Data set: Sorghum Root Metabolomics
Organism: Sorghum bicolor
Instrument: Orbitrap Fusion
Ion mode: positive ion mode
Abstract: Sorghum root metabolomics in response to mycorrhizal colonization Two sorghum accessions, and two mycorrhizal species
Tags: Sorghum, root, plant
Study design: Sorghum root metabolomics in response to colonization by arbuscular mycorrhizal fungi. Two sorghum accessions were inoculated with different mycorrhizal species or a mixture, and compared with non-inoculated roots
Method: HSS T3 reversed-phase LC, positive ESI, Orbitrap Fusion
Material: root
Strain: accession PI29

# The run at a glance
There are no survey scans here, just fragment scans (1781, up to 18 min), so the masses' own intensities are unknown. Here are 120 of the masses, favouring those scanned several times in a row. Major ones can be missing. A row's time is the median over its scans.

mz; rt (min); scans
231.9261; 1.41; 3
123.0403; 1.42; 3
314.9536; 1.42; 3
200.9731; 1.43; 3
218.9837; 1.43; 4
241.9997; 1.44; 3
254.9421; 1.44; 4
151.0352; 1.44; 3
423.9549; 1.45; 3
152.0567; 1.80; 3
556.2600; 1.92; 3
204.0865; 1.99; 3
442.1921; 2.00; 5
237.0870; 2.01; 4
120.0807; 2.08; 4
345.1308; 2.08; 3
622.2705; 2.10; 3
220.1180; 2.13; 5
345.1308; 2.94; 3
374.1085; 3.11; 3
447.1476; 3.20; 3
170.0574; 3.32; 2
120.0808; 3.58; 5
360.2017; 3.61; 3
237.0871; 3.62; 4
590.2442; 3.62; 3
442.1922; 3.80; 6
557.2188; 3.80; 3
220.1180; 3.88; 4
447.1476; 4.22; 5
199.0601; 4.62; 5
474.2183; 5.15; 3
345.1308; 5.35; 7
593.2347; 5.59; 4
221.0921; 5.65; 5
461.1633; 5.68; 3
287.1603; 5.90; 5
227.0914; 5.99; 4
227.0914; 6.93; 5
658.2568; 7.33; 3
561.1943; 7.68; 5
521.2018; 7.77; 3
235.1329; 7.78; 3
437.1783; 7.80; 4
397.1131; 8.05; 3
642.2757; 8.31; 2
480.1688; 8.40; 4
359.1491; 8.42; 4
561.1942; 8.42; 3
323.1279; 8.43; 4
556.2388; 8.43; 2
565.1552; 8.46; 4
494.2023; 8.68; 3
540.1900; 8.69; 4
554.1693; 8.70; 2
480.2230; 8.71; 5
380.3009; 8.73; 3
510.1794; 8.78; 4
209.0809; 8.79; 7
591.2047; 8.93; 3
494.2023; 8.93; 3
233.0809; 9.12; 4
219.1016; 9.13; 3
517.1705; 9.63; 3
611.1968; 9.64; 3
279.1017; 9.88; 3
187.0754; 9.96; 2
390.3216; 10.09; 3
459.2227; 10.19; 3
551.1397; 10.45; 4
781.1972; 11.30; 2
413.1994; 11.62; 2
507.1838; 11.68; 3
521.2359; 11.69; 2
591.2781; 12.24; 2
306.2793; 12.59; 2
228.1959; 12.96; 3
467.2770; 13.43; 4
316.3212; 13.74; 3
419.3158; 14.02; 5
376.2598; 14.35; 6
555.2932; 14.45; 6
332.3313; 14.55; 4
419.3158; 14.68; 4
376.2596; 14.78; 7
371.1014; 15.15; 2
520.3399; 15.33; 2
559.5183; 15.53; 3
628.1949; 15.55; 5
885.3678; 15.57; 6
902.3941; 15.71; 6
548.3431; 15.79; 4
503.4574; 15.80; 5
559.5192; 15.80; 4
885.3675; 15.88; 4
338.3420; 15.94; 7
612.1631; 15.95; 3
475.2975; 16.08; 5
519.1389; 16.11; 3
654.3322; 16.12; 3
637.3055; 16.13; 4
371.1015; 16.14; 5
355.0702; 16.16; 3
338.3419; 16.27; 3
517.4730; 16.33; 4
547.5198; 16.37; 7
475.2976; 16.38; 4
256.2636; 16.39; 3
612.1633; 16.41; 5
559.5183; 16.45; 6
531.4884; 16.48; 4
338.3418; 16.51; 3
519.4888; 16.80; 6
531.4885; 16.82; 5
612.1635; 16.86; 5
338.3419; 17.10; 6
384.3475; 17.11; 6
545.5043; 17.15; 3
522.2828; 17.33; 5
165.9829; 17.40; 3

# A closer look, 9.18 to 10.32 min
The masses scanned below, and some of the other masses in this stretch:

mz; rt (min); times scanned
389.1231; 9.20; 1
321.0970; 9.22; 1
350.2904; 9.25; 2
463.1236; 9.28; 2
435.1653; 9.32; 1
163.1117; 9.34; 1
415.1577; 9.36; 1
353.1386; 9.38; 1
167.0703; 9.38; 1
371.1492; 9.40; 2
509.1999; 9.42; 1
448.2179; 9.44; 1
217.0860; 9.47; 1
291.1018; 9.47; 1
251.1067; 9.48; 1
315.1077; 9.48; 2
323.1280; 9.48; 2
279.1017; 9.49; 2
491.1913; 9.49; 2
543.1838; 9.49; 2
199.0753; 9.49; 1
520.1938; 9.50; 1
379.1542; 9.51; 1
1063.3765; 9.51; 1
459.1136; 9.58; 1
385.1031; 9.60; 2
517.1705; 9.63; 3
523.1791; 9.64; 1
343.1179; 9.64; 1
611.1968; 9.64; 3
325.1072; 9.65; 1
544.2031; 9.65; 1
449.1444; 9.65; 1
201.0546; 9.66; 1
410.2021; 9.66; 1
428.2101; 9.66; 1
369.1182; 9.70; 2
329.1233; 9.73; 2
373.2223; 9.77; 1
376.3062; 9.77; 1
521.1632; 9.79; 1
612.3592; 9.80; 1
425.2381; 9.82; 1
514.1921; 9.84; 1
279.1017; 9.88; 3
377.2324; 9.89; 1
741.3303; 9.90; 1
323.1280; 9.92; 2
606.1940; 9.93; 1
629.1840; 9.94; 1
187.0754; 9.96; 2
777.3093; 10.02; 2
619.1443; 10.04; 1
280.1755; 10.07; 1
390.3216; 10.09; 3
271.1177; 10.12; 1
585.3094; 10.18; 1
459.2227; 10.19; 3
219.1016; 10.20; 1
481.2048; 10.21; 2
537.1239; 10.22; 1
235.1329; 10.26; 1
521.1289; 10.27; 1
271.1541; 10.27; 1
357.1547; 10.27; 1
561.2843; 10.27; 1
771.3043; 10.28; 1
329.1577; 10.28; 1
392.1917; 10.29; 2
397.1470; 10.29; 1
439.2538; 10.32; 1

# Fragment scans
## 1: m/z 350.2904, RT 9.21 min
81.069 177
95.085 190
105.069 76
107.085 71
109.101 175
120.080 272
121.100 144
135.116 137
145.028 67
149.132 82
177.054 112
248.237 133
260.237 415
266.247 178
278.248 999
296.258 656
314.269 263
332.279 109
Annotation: Ion formula C18H40NO5+; adduct and structure open.
Peak formulas, by exact mass: m/z 81.069 C6H9+; m/z 95.085 C7H11+; m/z 105.069 C8H9+; m/z 107.085 C8H11+; m/z 109.101 C8H13+; m/z 120.080 C8H10N+; m/z 121.100 C9H13+; m/z 135.116 C10H15+; m/z 149.132 C11H17+; m/z 248.237 C17H30N+; m/z 260.237 C18H30N+; m/z 266.247 C17H32NO+; m/z 278.248 C18H32NO+; m/z 296.258 C18H34NO2+ (loss of 3 H2O); m/z 314.269 C18H36NO3+ (loss of 2 H2O); m/z 332.279 C18H38NO4+ (loss of H2O)

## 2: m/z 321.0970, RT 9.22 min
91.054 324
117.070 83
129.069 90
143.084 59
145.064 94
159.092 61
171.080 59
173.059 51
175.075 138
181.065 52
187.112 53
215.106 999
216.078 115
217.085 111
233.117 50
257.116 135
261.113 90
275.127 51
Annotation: Best ion formula, uncertain: C16H17O7+.
Peak formulas, by exact mass: m/z 91.054 C7H7+; m/z 117.070 C9H9+; m/z 129.069 C10H9+ (loss of C6H8O7); m/z 143.084 C11H11+ (loss of C5H6O7); m/z 145.064 C10H9O+ (loss of C6H8O6); m/z 171.080 C12H11O+ (loss of C4H6O6); m/z 173.059 C11H9O2+ (loss of C5H8O5); m/z 175.075 C11H11O2+ (loss of C5H6O5); m/z 181.065 C13H9O+ (loss of C3H8O6); m/z 215.106 C14H15O2+ (loss of C2H2O5); m/z 216.078 C13H12O3+•; m/z 217.085 C13H13O3+ (loss of C3H4O4); m/z 233.117 C14H17O3+ (loss of C2O4)

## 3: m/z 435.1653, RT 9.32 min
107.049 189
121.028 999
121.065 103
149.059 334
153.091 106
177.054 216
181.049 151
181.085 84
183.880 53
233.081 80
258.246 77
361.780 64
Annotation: Ion formula C22H27O9+; adduct and structure open.
Peak formulas, by exact mass: m/z 107.049 C7H7O+; m/z 121.028 C7H5O2+; m/z 121.065 C8H9O+; m/z 149.059 C9H9O2+; m/z 153.091 C9H13O2+; m/z 177.054 C10H9O3+; m/z 181.049 C9H9O4+; m/z 181.085 C10H13O3+
Structure candidates for C22H26O9 [M+H]+, most likely first: Inflatin D, COc1cc(=O)oc2c1C(OC1OC(C)C(C)c3oc(=O)cc(OC)c31)OC(C)C2C (0.12); other (0.88)

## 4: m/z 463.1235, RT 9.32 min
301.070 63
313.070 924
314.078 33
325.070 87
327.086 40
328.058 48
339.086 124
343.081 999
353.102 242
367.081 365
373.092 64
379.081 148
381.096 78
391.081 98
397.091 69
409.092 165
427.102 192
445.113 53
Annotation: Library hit: Isoscoparin; C22H22O11; [M+H]+; COc1cc(-c2cc(=O)c3c(O)c(C4OC(CO)C(O)C(O)C4O)c(O)cc3o2)ccc1O. Could also be Swertiajaponin (COc1cc2oc(-c3ccc(O)c(O)c3)cc(=O)c2c(O)c1C1OC(CO)C(O)C(O)C1O). Belongs to Phenylpropanoids and polyketides > Flavonoids.
Peak formulas, by exact mass: m/z 301.070 C16H13O6+ (loss of C6H10O5); m/z 313.070 C17H13O6+ (loss of C5H10O5); m/z 325.070 C18H13O6+ (loss of C4H10O5); m/z 381.096 C21H17O7+; m/z 397.091 C21H17O8+

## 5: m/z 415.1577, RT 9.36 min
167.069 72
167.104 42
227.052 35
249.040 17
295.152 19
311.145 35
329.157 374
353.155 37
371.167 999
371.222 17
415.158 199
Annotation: Likely formula C17H28O10 ([M+Na]+, ion C17H28NaO10+).
Peak formulas, by exact mass: m/z 167.069 C9H11O3+; m/z 167.104 C8H16NaO2+; m/z 329.157 C14H26NaO7+ (loss of C3H2O3); m/z 371.167 C16H28NaO8+ (loss of CO2); m/z 415.158 C17H28NaO10+ (precursor)

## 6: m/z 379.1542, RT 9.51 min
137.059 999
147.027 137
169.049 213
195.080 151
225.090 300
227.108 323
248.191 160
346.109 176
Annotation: Best ion formula, uncertain: C23H23O5+.
Peak formulas, by exact mass: m/z 137.059 C8H9O2+; m/z 169.049 C8H9O4+; m/z 195.080 C14H11O+ (loss of C9H12O4); m/z 225.090 C15H13O2+ (loss of C8H10O3)
Structure candidates for C23H22O5 [M+H]+, most likely first: COc1cccc(C2(c3cccc(OC)c3)C3C(=O)C4(C)OC4C(=O)C32C)c1 (0.13); other (0.87)

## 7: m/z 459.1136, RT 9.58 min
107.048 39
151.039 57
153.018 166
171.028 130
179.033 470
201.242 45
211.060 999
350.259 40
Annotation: The ion is best explained as C19H23O13+.
Peak formulas, by exact mass: m/z 151.039 C8H7O3+; m/z 153.018 C7H5O4+; m/z 171.028 C7H7O5+; m/z 179.033 C9H7O4+; m/z 211.060 C10H11O5+

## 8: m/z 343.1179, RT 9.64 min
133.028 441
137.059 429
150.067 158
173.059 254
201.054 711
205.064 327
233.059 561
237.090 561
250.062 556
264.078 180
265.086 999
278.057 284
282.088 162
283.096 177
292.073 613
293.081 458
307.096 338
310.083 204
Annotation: Likely formula C19H18O6 ([M+H]+, ion C19H19O6+).
Peak formulas, by exact mass: m/z 133.028 C8H5O2+; m/z 137.059 C8H9O2+; m/z 150.067 C9H10O2+•; m/z 173.059 C11H9O2+ (loss of C8H10O4); m/z 201.054 C12H9O3+ (loss of C7H10O3); m/z 205.064 C15H9O+ (loss of C4H10O5); m/z 233.059 C16H9O2+; m/z 237.090 C16H13O2+ (loss of C3H6O4); m/z 250.062 C16H10O3+•; m/z 264.078 C17H12O3+•; m/z 265.086 C17H13O3+ (loss of C2H6O3); m/z 278.057 C17H10O4+•; m/z 282.088 C17H14O4+•; m/z 283.096 C17H15O4+ (loss of C2H4O2); m/z 292.073 C18H12O4+•; m/z 293.081 C18H13O4+; m/z 307.096 C19H15O4+ (loss of 2 H2O); m/z 310.083 C18H14O5+•
Structure candidates for C19H18O6 [M+H]+, most likely first: Decarboxylated 8,5'-diferulic acid, COc1cc(C=Cc2cc(C=CC(=O)O)cc(OC)c2O)ccc1O (0.14); COc1cc(C=Cc2cc(O)c(OC)cc2C=CC(=O)O)ccc1O (0.08); other (0.78)

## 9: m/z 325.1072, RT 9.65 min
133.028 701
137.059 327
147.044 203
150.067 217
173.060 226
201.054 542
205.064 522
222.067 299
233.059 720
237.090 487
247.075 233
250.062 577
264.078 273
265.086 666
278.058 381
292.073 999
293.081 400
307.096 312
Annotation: Comes out with scan 8, and together they fit one molecule, C19H18O6, as [M+H]+ there and [M+H-H2O]+ here. So this ion is probably C19H17O5+.
Peak formulas, by exact mass: m/z 133.028 C8H5O2+ (loss of C11H12O3); m/z 137.059 C8H9O2+ (loss of C11H8O3); m/z 147.044 C9H7O2+ (loss of C10H10O3); m/z 150.067 C9H10O2+•; m/z 173.060 C11H9O2+ (loss of C8H8O3); m/z 201.054 C12H9O3+ (loss of C7H8O2); m/z 205.064 C15H9O+ (loss of C4H8O4); m/z 222.067 C15H10O2+•; m/z 233.059 C16H9O2+ (loss of C3H8O3); m/z 237.090 C16H13O2+ (loss of C3H4O3); m/z 247.075 C17H11O2+ (loss of C2H6O3); m/z 250.062 C16H10O3+•; m/z 264.078 C17H12O3+•; m/z 265.086 C17H13O3+ (loss of C2H4O2); m/z 292.073 C18H12O4+•; m/z 307.096 C19H15O4+ (loss of H2O)
Structure candidates, most likely first: COc1cc(-c2cc3cc(C=CC=O)cc(OC)c3o2)ccc1O as [M+H]+ (0.10); Decarboxylated 8,5'-diferulic acid, COc1cc(C=Cc2cc(C=CC(=O)O)cc(OC)c2O)ccc1O as [M+H-H2O]+ (0.05); other (0.85)

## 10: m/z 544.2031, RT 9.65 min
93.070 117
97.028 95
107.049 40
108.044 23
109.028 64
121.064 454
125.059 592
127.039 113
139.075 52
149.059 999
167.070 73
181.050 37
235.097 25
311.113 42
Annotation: Likely formula C24H30O13 ([M+NH4]+, ion C24H34NO13+).
Peak formulas, by exact mass: m/z 93.070 C7H9+; m/z 97.028 C5H5O2+; m/z 109.028 C6H5O2+; m/z 121.064 C8H9O+; m/z 125.059 C7H9O2+; m/z 127.039 C6H7O3+; m/z 139.075 C8H11O2+; m/z 149.059 C9H9O2+; m/z 167.070 C9H11O3+

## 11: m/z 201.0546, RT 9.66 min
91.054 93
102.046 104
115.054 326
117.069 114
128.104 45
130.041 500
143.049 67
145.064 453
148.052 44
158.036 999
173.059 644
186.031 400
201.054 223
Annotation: Ion formula C12H9O3+; adduct and structure open.
Peak formulas, by exact mass: m/z 102.046 C8H6+•; m/z 115.054 C9H7+ (loss of C3H2O3); m/z 117.069 C9H9+ (loss of C3O3); m/z 130.041 C9H6O+•; m/z 143.049 C10H7O+ (loss of C2H2O2); m/z 145.064 C10H9O+ (loss of C2O2); m/z 158.036 C10H6O2+•; m/z 173.059 C11H9O2+ (loss of CO); m/z 186.031 C11H6O3+•; m/z 201.054 C12H9O3+ (precursor)

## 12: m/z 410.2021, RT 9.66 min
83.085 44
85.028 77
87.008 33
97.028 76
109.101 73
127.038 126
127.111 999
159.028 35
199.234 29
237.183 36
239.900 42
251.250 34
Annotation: Candidate ion formulas, none certain: C17H32NO10+, score 0.86. Top candidate: [M+NH4]+ of C17H28O10. Under C17H32NO10+: peaks explained: 127.111 C8H15O+, 127.038 C6H7O3+, 109.101 C8H13+, 97.028 C5H5O2+, 85.028 C4H5O2+, 83.085 C6H11+.

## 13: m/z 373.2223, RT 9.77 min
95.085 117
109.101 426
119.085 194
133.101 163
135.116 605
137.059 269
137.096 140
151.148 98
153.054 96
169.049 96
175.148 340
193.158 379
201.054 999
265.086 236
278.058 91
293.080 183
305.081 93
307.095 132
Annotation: Likely formula C19H32O7 ([M+H]+, ion C19H33O7+). Class: Fatty Acyls.
Peak formulas, by exact mass: m/z 95.085 C7H11+; m/z 109.101 C8H13+; m/z 119.085 C9H11+; m/z 133.101 C10H13+; m/z 135.116 C10H15+; m/z 137.059 C8H9O2+; m/z 137.096 C9H13O+; m/z 151.148 C11H19+; m/z 153.054 C8H9O3+; m/z 169.049 C8H9O4+; m/z 175.148 C13H19+ (loss of C6H14O7); m/z 193.158 C13H21O+ (loss of C6H12O6); m/z 201.054 C12H9O3+

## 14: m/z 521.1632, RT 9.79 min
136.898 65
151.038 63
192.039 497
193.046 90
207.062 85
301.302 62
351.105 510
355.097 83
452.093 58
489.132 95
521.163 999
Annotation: Likely formula C23H30O12 ([M+Na]+, ion C23H30NaO12+).

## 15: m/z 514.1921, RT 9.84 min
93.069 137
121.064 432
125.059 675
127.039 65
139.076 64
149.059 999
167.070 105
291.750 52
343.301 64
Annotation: Likely formula C23H28O12 ([M+NH4]+, ion C23H32NO12+).
Peak formulas, by exact mass: m/z 93.069 C7H9+; m/z 121.064 C8H9O+; m/z 125.059 C7H9O2+; m/z 127.039 C6H7O3+; m/z 139.076 C8H11O2+; m/z 149.059 C9H9O2+; m/z 167.070 C9H11O3+
Structure candidates for C23H28O12 [M+NH4]+, most likely first: 10-O-Vanilloylaucubin, COc1cc(C(=O)OCC2=CC(O)C3C=COC(OC4OC(CO)C(O)C(O)C4O)C23)ccc1O (0.05); COc1cc(C(=O)OCC2OC(OC3OC=CC4(O)CC5OC5(C)C34)C(O)C(O)C2O)ccc1O (0.05); other (0.90)

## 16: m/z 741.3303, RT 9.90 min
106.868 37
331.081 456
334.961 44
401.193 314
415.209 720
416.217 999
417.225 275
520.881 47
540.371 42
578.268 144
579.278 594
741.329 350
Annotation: Candidate ion formulas, none certain: C34H54NaO16+, score 0.45.

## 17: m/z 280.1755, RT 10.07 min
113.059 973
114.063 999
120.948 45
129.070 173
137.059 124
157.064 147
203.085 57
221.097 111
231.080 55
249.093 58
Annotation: Best ion formula, uncertain: C12H26NO6+.
Peak formulas, by exact mass: m/z 113.059 C6H9O2+; m/z 129.070 C10H9+; m/z 137.059 C8H9O2+

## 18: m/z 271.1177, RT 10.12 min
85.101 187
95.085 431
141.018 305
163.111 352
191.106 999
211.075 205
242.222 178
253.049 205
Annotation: Best ion formula, uncertain: C13H19O6+.
Peak formulas, by exact mass: m/z 85.101 C6H13+ (loss of C7H6O6); m/z 95.085 C7H11+ (loss of C6H8O6); m/z 141.018 C6H5O4+ (loss of C7H14O2); m/z 163.111 C11H15O+ (loss of C2H4O5); m/z 191.106 C12H15O2+ (loss of CH4O4)
Structure candidates for C13H18O6 [M+H]+, most likely first: CC1(C2CCC3OC(=O)OC3(C)C2)CCOC(=O)O1 (0.12); other (0.88)

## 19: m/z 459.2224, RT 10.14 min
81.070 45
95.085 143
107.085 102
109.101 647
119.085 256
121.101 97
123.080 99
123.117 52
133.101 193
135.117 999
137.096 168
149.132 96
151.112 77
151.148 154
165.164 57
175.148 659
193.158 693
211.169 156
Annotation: Tentatively CC1=CC(=O)CC(C)(C)C1CCC(C)OC1OC(COC(=O)CC(=O)O)C(O)C(O)C1O or a related isomer (C22H34O10, [M+H]+). Class: Fatty Acyls.
Peak formulas, by exact mass: m/z 81.070 C6H9+; m/z 95.085 C7H11+; m/z 107.085 C8H11+; m/z 109.101 C8H13+; m/z 119.085 C9H11+; m/z 121.101 C9H13+; m/z 123.080 C8H11O+; m/z 123.117 C9H15+; m/z 133.101 C10H13+; m/z 135.117 C10H15+; m/z 137.096 C9H13O+; m/z 149.132 C11H17+; m/z 151.112 C10H15O+; m/z 151.148 C11H19+; m/z 165.164 C12H21+; m/z 175.148 C13H19+; m/z 193.158 C13H21O+; m/z 211.169 C13H23O2+

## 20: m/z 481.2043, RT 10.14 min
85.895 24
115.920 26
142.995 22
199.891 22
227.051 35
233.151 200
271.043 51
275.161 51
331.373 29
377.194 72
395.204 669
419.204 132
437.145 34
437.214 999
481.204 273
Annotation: Appears at about the same time as scan 19, and the two masses fit one molecule, C22H34O10, as [M+H]+ there and [M+Na]+ here. That would make the ion C22H34NaO10+.

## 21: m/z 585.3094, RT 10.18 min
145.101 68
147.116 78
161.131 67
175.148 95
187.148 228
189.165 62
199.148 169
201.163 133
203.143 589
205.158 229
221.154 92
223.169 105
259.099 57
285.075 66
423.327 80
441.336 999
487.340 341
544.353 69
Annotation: Likely formula C30H48O9S ([M+H]+, ion C30H49O9S+).
Peak formulas, by exact mass: m/z 145.101 C11H13+; m/z 147.116 C11H15+; m/z 161.131 C12H17+; m/z 175.148 C13H19+; m/z 187.148 C14H19+; m/z 199.148 C15H19+; m/z 201.163 C15H21+; m/z 203.143 C14H19O+; m/z 205.158 C14H21O+; m/z 223.169 C14H23O2+; m/z 259.099 C12H19O4S+; m/z 285.075 C16H13O5+; m/z 423.327 C26H47O2S+ (loss of C4H2O7); m/z 487.340 C30H47O5+ (loss of H2O4S)

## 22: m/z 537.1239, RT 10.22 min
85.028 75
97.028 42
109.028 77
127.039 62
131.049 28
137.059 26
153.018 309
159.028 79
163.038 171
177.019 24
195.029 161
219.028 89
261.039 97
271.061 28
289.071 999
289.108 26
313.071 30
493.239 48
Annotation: Tentatively O=C(O)CC(=O)OCC1OC(Oc2cc(O)c3c(c2)OC(c2ccc(O)c(O)c2)CC3=O)C(O)C(O)C1O or a related isomer (C24H24O14, [M+H]+). Class: Flavonoids.
Peak formulas, by exact mass: m/z 85.028 C4H5O2+; m/z 97.028 C5H5O2+; m/z 109.028 C6H5O2+; m/z 127.039 C6H7O3+; m/z 153.018 C7H5O4+; m/z 159.028 C6H7O5+; m/z 163.038 C9H7O3+; m/z 195.029 C9H7O5+; m/z 219.028 C11H7O5+; m/z 261.039 C13H9O6+; m/z 289.071 C15H13O6+
Structure candidates for C24H24O14 [M+H]+, most likely first: O=C(O)CC(=O)OCC1OC(Oc2cc(O)c3c(c2)OC(c2ccc(O)c(O)c2)CC3=O)C(O)C(O)C1O (0.26); O=C(O)CC(=O)OCC1OC(Oc2ccc3c(c2O)OC(c2ccc(O)c(O)c2)CC3=O)C(O)C(O)C1O (in silico) (0.05); O=C(O)CC(=O)OCC1OC(Oc2ccc(C3CC(=O)c4c(O)cc(O)cc4O3)cc2O)C(O)C(O)C1O (in silico) (0.03); other (0.66)

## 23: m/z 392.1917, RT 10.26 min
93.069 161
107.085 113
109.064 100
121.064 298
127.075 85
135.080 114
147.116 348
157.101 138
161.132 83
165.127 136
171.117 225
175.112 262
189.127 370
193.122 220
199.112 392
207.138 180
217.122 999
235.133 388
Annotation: Likely CC(CC=CCC(C)C(CC(=O)O)OC(=O)CC(=O)O)C(O)CC(=O)O or a close isomer (C17H26O9, [M+NH4]+).
Peak formulas, by exact mass: m/z 93.069 C7H9+; m/z 107.085 C8H11+; m/z 109.064 C7H9O+; m/z 121.064 C8H9O+; m/z 127.075 C7H11O2+; m/z 135.080 C9H11O+; m/z 147.116 C11H15+; m/z 157.101 C12H13+; m/z 161.132 C12H17+; m/z 165.127 C11H17O+; m/z 171.117 C13H15+; m/z 175.112 C12H15O+; m/z 189.127 C13H17O+; m/z 193.122 C12H17O2+ (loss of C5H13NO7); m/z 199.112 C14H15O+; m/z 207.138 C13H19O2+ (loss of C4H11NO7); m/z 217.122 C14H17O2+; m/z 235.133 C14H19O3+

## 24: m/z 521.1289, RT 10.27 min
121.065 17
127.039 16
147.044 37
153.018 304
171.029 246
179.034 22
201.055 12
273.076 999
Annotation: Ion formula C24H25O13+; adduct and structure open.

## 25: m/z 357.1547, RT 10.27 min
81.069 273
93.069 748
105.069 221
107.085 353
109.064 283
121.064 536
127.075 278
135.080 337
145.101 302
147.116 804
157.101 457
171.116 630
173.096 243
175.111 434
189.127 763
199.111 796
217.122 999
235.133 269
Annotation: Comes out with scan 23, and the two masses fit one molecule, C17H26O9, as [M+NH4]+ there and [M+H-H2O]+ here. So this ion is probably C17H25O8+.
Peak formulas, by exact mass: m/z 81.069 C6H9+; m/z 93.069 C7H9+; m/z 105.069 C8H9+; m/z 107.085 C8H11+; m/z 109.064 C7H9O+; m/z 121.064 C8H9O+; m/z 127.075 C7H11O2+; m/z 135.080 C9H11O+; m/z 145.101 C11H13+; m/z 147.116 C11H15+; m/z 157.101 C12H13+; m/z 171.116 C13H15+ (loss of C4H10O8); m/z 173.096 C12H13O+ (loss of C5H12O7); m/z 175.111 C12H15O+ (loss of C5H10O7); m/z 189.127 C13H17O+ (loss of C4H8O7); m/z 199.111 C14H15O+; m/z 217.122 C14H17O2+ (loss of C3H8O6); m/z 235.133 C14H19O3+ (loss of C3H6O5)

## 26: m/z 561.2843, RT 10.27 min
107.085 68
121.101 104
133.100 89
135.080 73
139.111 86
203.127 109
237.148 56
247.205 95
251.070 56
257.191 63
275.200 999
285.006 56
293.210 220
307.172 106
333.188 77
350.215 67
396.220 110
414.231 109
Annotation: By mass alone: 139.111 C9H15O+, 135.080 C9H11O+, 133.100 C10H13+, 121.101 C9H13+, 107.085 C8H11+.

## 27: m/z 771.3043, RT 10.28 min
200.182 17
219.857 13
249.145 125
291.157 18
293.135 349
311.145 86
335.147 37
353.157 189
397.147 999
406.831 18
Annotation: Comes out with scan 23, and the two masses fit one molecule, C17H26O9, as [M+NH4]+ there and [2M+Na]+ here. So this ion is probably C34H52NaO18+.
Peak formulas, by exact mass: m/z 249.145 C13H22NaO3+; m/z 293.135 C14H22NaO5+; m/z 311.145 C14H24NaO6+; m/z 353.157 C16H26NaO7+; m/z 397.147 C19H25O9+

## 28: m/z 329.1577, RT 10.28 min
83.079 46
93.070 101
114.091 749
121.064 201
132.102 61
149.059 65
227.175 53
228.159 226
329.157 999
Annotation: Best ion formula, uncertain: C14H26NaO7+. Another ion of the same compound would help confirm this.

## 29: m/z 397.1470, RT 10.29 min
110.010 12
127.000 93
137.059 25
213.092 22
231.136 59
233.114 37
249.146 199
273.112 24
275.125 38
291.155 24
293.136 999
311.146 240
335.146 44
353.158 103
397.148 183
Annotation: Elutes with scan 23, and the two masses fit one molecule, C17H26O9, as [M+NH4]+ there and [M+Na]+ here. So this ion is probably C17H26NaO9+.

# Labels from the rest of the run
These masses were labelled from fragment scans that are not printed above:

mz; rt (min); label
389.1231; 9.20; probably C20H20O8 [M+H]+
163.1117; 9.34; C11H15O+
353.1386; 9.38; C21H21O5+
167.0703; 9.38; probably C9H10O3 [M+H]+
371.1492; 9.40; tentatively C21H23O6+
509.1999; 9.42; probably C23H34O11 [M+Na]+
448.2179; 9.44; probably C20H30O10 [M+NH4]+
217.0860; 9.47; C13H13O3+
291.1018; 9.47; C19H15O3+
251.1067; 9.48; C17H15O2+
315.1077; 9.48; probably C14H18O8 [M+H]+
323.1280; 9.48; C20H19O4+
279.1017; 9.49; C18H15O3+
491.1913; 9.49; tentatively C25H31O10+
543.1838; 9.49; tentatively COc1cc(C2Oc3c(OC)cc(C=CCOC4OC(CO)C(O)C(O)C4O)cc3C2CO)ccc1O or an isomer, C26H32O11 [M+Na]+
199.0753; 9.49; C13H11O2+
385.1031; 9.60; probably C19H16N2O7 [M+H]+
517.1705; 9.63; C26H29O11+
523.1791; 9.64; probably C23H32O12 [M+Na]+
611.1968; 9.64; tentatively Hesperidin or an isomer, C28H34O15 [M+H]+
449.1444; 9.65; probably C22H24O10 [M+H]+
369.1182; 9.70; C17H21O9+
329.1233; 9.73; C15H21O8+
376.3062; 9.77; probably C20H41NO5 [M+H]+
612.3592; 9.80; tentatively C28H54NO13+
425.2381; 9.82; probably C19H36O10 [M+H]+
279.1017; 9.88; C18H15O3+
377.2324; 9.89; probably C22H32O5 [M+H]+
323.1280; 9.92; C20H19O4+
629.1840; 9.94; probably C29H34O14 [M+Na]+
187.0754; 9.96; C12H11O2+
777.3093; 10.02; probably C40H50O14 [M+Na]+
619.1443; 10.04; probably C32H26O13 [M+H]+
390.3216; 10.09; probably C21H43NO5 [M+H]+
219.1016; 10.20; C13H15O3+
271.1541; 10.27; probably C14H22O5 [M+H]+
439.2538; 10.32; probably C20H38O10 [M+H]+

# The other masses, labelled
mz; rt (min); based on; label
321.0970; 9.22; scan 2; tentatively C16H17O7+
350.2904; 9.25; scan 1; C18H40NO5+
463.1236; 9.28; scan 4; putatively Isoscoparin or an isomer, C22H22O11 [M+H]+
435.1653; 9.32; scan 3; C22H27O9+
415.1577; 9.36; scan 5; probably C17H28O10 [M+Na]+
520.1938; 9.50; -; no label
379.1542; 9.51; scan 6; tentatively C23H23O5+
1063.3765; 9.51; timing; probably [2M+Na]+ of the molecule that gives 543.1838 (C26H32O11)
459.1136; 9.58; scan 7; C19H23O13+
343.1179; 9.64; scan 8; probably C19H18O6 [M+H]+
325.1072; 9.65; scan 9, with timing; probably [M+H-H2O]+ of the molecule that gives 343.1179 (C19H18O6)
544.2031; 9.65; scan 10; probably C24H30O13 [M+NH4]+
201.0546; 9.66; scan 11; C12H9O3+
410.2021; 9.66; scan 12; no label
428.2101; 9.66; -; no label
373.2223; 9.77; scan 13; probably C19H32O7 [M+H]+
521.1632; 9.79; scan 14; probably C23H30O12 [M+Na]+
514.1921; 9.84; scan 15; probably C23H28O12 [M+NH4]+
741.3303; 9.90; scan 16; no label
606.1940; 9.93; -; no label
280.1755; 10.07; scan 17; tentatively C12H26NO6+
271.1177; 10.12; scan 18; tentatively C13H19O6+
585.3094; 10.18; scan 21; probably C30H48O9S [M+H]+
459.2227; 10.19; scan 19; tentatively CC1=CC(=O)CC(C)(C)C1CCC(C)OC1OC(COC(=O)CC(=O)O)C(O)C(O)C1O or an isomer, C22H34O10 [M+H]+
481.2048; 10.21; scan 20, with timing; probably [M+Na]+ of the molecule that gives 459.2227 (C22H34O10)
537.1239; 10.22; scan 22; tentatively O=C(O)CC(=O)OCC1OC(Oc2cc(O)c3c(c2)OC(c2ccc(O)c(O)c2)CC3=O)C(O)C(O)C1O or an isomer, C24H24O14 [M+H]+
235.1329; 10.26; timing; probably [M+H-2H2O]+ of the molecule that gives 271.1541 (C14H22O5)
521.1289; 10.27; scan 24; probably C24H25O13+
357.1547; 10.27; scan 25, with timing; probably [M+H-H2O]+ of the molecule that gives 392.1917 (C17H26O9)
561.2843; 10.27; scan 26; no label
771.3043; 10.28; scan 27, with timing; probably [2M+Na]+ of the molecule that gives 392.1917 (C17H26O9)
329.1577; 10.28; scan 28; tentatively C14H26NaO7+
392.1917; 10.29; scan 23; likely CC(CC=CCC(C)C(CC(=O)O)OC(=O)CC(=O)O)C(O)CC(=O)O or an isomer, C17H26O9 [M+NH4]+
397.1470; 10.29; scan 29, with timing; probably [M+Na]+ of the molecule that gives 392.1917 (C17H26O9)

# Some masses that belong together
- At 9.49 min, 2 masses probably come from one molecule, tentatively COc1cc(C2Oc3c(OC)cc(C=CCOC4OC(CO)C(O)C(O)C4O)cc3C2CO)ccc1O or an isomer (C26H32O11): 543.1838 [M+Na]+ and 1063.3765 [2M+Na]+.
- At 9.64 min, 2 masses probably come from one molecule, C19H18O6: 343.1179 [M+H]+ and 325.1072 [M+H-H2O]+.
- At 10.19 min, 2 masses probably come from one molecule, tentatively CC1=CC(=O)CC(C)(C)C1CCC(C)OC1OC(COC(=O)CC(=O)O)C(O)C(O)C1O or an isomer (C22H34O10): 459.2227 [M+H]+ and 481.2048 [M+Na]+.
- At 10.27 min, 2 masses probably come from one molecule, C14H22O5: 271.1541 [M+H]+ and 235.1329 [M+H-2H2O]+.
- At 10.29 min, 4 masses probably come from one molecule, likely CC(CC=CCC(C)C(CC(=O)O)OC(=O)CC(=O)O)C(O)CC(=O)O or an isomer (C17H26O9): 392.1917 [M+NH4]+, 397.1470 [M+Na]+, 357.1547 [M+H-H2O]+ and 771.3043 [2M+Na]+.